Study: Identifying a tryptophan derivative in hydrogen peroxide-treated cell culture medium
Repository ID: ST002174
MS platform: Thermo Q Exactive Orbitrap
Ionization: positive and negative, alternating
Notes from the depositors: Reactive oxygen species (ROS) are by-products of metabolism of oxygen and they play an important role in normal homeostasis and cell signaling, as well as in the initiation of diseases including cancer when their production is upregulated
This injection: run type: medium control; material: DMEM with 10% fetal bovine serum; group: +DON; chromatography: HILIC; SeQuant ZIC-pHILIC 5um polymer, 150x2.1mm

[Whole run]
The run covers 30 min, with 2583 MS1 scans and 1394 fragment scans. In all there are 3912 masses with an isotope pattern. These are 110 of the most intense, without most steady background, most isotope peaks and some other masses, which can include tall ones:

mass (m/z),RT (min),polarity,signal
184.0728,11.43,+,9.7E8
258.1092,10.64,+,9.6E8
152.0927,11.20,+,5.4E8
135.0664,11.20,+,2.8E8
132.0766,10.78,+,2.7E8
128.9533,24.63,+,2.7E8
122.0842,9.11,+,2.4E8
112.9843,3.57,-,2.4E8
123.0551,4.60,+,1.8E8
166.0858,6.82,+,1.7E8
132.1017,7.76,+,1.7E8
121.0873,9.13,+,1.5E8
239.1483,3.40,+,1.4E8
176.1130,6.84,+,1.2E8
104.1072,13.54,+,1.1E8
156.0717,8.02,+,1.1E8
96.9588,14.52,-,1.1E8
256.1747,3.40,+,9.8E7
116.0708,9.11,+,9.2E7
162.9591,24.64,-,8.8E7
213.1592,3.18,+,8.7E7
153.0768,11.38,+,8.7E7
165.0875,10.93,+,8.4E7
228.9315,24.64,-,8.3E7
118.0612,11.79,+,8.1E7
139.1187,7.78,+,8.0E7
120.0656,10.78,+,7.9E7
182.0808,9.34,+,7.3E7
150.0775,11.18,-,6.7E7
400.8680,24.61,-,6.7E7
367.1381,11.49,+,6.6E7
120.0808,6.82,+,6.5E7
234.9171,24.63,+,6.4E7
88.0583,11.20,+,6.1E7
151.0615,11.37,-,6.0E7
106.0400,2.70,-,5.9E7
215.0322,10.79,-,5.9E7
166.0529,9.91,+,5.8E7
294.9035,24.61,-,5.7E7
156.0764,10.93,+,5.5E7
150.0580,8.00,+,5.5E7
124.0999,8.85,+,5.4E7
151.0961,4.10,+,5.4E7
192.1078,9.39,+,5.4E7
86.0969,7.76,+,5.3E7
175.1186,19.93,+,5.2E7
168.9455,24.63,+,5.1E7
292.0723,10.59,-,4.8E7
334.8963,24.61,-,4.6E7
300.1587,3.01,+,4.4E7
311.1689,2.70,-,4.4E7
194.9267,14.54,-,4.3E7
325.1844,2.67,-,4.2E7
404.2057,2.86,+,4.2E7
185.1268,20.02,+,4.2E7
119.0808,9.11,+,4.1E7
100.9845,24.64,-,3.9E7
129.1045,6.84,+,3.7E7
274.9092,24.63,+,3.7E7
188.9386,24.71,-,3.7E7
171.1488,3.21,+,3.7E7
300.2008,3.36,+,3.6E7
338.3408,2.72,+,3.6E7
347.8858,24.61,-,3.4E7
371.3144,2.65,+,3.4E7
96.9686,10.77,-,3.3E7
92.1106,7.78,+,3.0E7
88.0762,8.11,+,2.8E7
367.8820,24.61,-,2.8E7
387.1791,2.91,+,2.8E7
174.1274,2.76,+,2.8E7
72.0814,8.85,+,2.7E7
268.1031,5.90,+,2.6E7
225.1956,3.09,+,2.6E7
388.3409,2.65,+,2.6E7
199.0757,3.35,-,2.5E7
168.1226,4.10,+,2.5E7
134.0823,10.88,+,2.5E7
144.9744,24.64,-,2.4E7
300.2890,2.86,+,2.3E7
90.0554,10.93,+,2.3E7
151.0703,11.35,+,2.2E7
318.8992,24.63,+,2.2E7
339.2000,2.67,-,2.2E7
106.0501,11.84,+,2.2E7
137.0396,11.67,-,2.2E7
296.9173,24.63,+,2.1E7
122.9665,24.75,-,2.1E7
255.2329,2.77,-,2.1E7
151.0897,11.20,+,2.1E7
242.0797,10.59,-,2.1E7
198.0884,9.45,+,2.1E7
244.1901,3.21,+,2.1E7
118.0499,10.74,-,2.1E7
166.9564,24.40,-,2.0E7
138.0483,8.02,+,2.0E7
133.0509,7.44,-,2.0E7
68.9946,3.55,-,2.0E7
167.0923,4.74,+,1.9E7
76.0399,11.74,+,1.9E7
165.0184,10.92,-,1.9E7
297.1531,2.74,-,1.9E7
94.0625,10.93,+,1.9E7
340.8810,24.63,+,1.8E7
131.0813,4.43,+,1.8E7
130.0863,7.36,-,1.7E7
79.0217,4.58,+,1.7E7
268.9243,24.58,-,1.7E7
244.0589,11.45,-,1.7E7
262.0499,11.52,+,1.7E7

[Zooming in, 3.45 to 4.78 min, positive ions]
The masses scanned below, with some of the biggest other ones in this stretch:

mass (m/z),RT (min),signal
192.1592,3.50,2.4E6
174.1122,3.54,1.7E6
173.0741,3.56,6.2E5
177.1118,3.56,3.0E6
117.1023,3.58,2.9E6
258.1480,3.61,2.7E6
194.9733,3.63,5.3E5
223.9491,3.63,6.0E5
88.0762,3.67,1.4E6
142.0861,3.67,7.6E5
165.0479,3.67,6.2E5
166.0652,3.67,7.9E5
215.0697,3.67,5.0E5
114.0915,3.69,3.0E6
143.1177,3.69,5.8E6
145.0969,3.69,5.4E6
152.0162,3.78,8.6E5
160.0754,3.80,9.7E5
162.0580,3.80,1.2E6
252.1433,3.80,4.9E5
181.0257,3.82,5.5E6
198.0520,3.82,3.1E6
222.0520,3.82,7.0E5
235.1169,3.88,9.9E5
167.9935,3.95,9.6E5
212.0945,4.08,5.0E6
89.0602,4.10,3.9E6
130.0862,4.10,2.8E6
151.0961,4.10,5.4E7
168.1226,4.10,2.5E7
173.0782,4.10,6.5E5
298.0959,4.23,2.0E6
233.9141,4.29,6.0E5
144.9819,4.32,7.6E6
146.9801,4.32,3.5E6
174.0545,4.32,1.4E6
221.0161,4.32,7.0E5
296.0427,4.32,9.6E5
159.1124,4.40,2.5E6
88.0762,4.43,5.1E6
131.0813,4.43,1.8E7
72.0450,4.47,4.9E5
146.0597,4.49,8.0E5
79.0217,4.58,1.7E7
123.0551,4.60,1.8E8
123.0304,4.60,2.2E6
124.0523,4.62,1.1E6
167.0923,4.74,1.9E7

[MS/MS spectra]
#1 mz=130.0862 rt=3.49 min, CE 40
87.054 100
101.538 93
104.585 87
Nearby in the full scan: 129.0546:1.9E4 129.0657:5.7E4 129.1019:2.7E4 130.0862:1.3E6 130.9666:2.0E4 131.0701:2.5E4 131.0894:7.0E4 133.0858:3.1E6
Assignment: Ion formula C6H12NO2+; adduct and structure open. This scan alone may not settle the call. Some main peaks are unassigned, so the spectrum may be mixed.

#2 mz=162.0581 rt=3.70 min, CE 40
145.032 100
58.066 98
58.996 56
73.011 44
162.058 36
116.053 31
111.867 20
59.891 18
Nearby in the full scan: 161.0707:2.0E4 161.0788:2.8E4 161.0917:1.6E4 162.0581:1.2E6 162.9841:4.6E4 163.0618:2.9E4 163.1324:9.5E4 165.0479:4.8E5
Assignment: Ion C6H12NO2S+, likely [M+H]+ of C6H11NO2S; structure open. Class: Carboxylic acids and derivatives.
Annotated peaks:
- 58.066 = C3H8N+
- 58.996 = C2H3S+
- 73.011 = C3H5S+ (loss of C3H7NO2)
- 116.053 = C5H10NS+ (loss of CH2O2)
- 145.032 = C6H9O2S+ (loss of NH3)
- 162.058 = C6H12NO2S+ (precursor)
Chance of each structure for C6H11NO2S [M+H]+:
- CC1(C)NC(C(=O)O)CS1 (0.29)
- 2-ethyl-1,3-thiazolidine-4-carboxylic acid, CCC1NC(C(=O)O)CS1 (0.24)
- 6-methylthiomorpholine-3-carboxylic acid, CC1CNC(C(=O)O)CS1 (0.04)
- none of these (0.43)

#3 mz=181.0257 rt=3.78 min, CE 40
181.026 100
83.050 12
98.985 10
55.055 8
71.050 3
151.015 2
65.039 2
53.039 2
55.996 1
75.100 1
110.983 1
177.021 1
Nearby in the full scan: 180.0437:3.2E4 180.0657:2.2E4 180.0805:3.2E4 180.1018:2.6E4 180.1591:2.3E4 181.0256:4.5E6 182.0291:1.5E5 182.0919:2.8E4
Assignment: Ion formula C5H10O5P+; adduct and structure open.
Annotated peaks:
- 53.039 = C4H5+
- 55.055 = C4H7+
- 65.039 = C5H5+
- 71.050 = C4H7O+
- 83.050 = C5H7O+ (loss of H3PO4)
- 98.985 = H4O4P+ (loss of C5H6O)
- 181.026 = C5H10O5P+ (precursor)
Chance of each structure for C5H9O5P [M+H]+:
- O=P12OCC(CO)(CO1)CO2 (0.31)
- O=P1(O)OCC2(COC2)CO1 (in silico) (0.06)
- none of these (0.63)

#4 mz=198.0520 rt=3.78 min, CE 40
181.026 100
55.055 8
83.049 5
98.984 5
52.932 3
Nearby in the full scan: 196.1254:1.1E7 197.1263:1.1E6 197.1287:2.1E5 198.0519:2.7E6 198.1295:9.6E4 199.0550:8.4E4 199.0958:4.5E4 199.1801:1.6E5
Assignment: Ion formula C5H13NO5P+; adduct and structure open. Another ion of the same compound would help confirm this.
Annotated peaks:
- 55.055 = C4H7+
- 83.049 = C5H7O+
- 98.984 = H4O4P+ (loss of C5H9NO)
- 181.026 = C5H10O5P+ (loss of NH3)

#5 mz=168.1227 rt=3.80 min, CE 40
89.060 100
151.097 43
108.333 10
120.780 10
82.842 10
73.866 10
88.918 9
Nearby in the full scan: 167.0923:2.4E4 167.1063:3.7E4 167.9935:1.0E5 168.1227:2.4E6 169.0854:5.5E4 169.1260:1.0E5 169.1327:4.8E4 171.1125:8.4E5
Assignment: Ion formula C6H18NO4+; adduct and structure open.
Annotated peaks:
- 89.060 = C4H9O2+
- 151.097 = C6H15O4+ (loss of NH3)
Chance of each structure for C6H14O4 [M+NH4]+:
- Triethylene glycol, OCCOCCOCCO (0.21)
- none of these (0.79)

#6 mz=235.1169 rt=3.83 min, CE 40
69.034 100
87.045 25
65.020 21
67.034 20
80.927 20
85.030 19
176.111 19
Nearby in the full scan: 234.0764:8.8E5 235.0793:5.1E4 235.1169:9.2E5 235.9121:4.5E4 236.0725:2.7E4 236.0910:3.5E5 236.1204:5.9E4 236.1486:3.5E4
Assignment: Tentative composition C10H19O6+.
Annotated peaks:
- 69.034 = C4H5O+
- 85.030 = C4H5O2+
- 87.045 = C4H7O2+

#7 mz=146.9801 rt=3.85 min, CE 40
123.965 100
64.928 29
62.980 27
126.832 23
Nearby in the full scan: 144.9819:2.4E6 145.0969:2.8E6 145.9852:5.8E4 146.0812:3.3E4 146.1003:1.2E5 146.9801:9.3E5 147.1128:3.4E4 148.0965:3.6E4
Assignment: Likely inorganic or metal-containing ion.

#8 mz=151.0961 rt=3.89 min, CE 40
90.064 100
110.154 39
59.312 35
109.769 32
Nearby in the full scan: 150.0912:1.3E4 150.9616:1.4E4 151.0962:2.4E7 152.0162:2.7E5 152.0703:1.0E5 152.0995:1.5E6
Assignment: Appears at about the same time as scan 5, and together they fit one molecule, C6H14O4, as [M+NH4]+ there and [M+H]+ here. The ion is then C6H15O4+.

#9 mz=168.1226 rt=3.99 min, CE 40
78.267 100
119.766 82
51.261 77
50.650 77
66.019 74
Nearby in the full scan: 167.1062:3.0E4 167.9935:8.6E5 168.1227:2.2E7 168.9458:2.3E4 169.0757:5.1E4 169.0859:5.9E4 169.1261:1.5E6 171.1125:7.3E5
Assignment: Ion formula C6H18NO4+; adduct and structure open. Another ion of the same compound would help confirm this. Some main peaks are unassigned, so the spectrum may be mixed.

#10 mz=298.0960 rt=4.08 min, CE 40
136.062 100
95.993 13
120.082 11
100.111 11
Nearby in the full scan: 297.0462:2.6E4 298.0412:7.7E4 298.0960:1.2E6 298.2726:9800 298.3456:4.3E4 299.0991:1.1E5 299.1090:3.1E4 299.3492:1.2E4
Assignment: Tentative composition C11H16N5O3S+.
Annotated peaks:
- 120.082 = C8H10N+
- 136.062 = C5H6N5+
Chance of each structure for C11H15N5O3S [M+H]+:
- 5'-methylthioadenosine, CSCC1OC(n2cnc3c(N)ncnc32)C(O)C1O (0.27)
- none of these (0.73)

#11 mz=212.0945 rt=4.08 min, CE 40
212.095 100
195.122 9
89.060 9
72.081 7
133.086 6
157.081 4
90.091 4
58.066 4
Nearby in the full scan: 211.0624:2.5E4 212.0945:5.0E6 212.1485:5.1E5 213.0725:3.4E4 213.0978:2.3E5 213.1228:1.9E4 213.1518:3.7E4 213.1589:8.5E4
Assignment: Ion formula C7H18NO4S+; adduct and structure open. Class: Organic sulfonic acids and derivatives. This scan alone may not settle the call.
Annotated peaks:
- 58.066 = C3H8N+
- 72.081 = C4H10N+
- 89.060 = C4H9O2+
- 90.091 = C4H12NO+
- 133.086 = C6H13O3+ (loss of CH5NOS)
- 212.095 = C7H18NO4S+ (precursor)
Chance of each structure for C7H17NO4S [M+H]+:
- C[N+](C)(CCO)CCCS(=O)(=O)[O-] (0.41)
- none of these (0.59)

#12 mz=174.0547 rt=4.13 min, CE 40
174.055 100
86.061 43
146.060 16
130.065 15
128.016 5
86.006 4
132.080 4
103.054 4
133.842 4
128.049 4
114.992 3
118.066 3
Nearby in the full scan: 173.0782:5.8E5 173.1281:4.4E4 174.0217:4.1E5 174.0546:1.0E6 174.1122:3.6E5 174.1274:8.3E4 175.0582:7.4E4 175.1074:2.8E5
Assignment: Ion C10H8NO2+, likely [M+H]+ of C10H7NO2; structure open.

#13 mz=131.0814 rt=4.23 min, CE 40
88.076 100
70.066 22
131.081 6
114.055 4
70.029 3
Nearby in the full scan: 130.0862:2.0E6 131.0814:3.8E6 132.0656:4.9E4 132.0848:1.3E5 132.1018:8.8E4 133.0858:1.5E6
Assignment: [M+H]+ of C5H10N2O2, probably morpholine-4-carboxamide, NC(=O)N1CCOCC1.
Annotated peaks:
- 70.066 = C4H8N+ (loss of CH3NO2)
- 88.076 = C4H10NO+ (loss of HNCO)
- 131.081 = C5H11N2O2+ (precursor)
Chance of each structure for C5H10N2O2 [M+H]+:
- morpholine-4-carboxamide, NC(=O)N1CCOCC1 (0.72)
- none of these (0.28)

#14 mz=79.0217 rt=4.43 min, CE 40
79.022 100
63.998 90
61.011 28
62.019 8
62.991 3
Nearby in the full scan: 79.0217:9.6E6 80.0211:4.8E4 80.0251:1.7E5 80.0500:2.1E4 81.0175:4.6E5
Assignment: Tentative composition C2H7OS+.
Annotated peaks:
- 61.011 = C2H5S+ (loss of H2O)
- 79.022 = C2H7OS+ (precursor)
Chance of each structure for C2H6OS [M+H]+:
- Dimethyl sulfoxide, C[S+](C)[O-] (0.41)
- 2-Mercaptoethanol, OCCS (0.04)
- none of these (0.55)

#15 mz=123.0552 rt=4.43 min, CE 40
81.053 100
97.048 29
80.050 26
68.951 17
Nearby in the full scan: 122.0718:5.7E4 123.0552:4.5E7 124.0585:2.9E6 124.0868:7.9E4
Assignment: Tentative composition C6H7N2O+. Some main peaks are unassigned, so the spectrum may be mixed.

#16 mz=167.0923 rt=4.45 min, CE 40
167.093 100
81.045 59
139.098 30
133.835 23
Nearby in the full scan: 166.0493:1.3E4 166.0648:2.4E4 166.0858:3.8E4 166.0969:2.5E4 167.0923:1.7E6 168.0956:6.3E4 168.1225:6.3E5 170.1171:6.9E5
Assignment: Ion C7H11N4O+, likely [M+H]+ of C7H10N4O; structure open.
Annotated peaks:
- 81.045 = C4H5N2+ (loss of C3H6N2O)
- 139.098 = C6H11N4+ (loss of CO)
- 167.093 = C7H11N4O+ (precursor)

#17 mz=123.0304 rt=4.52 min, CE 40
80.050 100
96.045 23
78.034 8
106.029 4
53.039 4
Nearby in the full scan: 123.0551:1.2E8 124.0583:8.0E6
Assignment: No formula scored well. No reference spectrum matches. The spectrum may be mixed.

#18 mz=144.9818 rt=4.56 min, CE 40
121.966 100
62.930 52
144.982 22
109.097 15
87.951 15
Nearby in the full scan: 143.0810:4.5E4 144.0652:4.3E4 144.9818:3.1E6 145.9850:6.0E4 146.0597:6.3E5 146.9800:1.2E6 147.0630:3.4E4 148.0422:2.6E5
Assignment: Likely inorganic or metal-containing ion.

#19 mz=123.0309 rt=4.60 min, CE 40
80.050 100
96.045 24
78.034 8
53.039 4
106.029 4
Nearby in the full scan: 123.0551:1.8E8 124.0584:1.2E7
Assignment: No formula scored well. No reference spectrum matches. The spectrum may be mixed.

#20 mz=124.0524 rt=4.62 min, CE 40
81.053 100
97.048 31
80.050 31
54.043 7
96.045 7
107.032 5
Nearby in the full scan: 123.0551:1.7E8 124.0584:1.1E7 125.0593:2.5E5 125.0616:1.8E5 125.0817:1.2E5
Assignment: No formula scored well. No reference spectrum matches. The spectrum may be mixed.

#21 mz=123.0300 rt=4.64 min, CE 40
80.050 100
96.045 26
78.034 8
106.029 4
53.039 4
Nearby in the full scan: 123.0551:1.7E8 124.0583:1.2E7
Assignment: No formula scored well. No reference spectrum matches. The spectrum may be mixed.

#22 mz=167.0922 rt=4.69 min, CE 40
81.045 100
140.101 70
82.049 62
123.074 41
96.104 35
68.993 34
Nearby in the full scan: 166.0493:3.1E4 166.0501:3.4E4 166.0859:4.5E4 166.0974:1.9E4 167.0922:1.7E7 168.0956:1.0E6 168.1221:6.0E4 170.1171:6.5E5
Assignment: Ion formula C7H11N4O+; adduct and structure open. This scan alone may not settle the call. Some main peaks are unassigned, so the spectrum may be mixed.

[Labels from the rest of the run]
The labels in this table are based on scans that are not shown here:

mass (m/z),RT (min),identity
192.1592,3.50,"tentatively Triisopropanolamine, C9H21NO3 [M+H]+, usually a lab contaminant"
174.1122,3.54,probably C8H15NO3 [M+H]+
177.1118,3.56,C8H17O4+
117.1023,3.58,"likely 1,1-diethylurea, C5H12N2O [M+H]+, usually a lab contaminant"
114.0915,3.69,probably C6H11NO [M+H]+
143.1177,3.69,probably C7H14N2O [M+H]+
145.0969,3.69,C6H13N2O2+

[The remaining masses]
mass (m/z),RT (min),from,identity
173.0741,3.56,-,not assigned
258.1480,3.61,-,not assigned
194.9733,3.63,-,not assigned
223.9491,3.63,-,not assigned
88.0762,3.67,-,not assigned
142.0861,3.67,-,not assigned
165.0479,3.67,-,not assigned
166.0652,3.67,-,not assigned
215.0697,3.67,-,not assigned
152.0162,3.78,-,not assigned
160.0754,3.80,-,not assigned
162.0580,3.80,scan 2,probably C6H11NO2S [M+H]+
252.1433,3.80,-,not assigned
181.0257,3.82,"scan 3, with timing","C5H10O5P+, probably an in-source fragment of the molecule that gives 198.0520 (C5H13NO5P+)"
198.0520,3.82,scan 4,probably C5H13NO5P+
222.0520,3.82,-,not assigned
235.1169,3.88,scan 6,tentatively C10H19O6+
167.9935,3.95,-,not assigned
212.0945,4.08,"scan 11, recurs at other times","probably C7H18NO4S+ (perhaps background, or a peak's tail)"
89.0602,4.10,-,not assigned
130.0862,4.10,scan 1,probably C6H12NO2+ (the spectrum may be mixed)
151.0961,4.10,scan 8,"probably C6H15O4+ (the spectrum may be mixed), which with 173.0782 and 168.1226 fits [M+H]+ of C6H14O4"
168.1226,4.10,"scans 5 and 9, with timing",probably [M+NH4]+ of the molecule that gives 151.0961 (C6H14O4)
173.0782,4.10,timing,probably [M+Na]+ of the molecule that gives 151.0961 (C6H14O4)
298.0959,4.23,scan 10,tentatively C11H16N5O3S+
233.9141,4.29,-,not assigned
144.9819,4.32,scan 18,probably an inorganic or metal-containing ion
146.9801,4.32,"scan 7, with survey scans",probably an isotope peak of 144.9819
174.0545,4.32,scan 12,probably C10H7NO2 [M+H]+
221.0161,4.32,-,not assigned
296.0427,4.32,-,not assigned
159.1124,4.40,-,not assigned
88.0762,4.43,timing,probably an in-source fragment of the molecule that gives 131.0813 (likely morpholine-4-carboxamide)
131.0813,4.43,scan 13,"likely morpholine-4-carboxamide, C5H10N2O2 [M+H]+"
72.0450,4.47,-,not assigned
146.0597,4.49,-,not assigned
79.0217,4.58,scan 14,tentatively C2H7OS+
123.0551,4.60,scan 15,tentatively C6H7N2O+ (the spectrum may be mixed)
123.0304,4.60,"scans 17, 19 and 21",not assigned
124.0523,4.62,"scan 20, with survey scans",probably an isotope peak of 123.0551
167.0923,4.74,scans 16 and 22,probably C7H10N4O [M+H]+

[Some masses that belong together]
- At 4.10 min, 3 masses probably come from one molecule, C6H14O4: 151.0961 [M+H]+, 173.0782 [M+Na]+ and 168.1226 [M+NH4]+.
- At 4.43 min, 2 masses probably come from one molecule, likely morpholine-4-carboxamide (C5H10N2O2): 131.0813 [M+H]+ and 88.0762 fragment.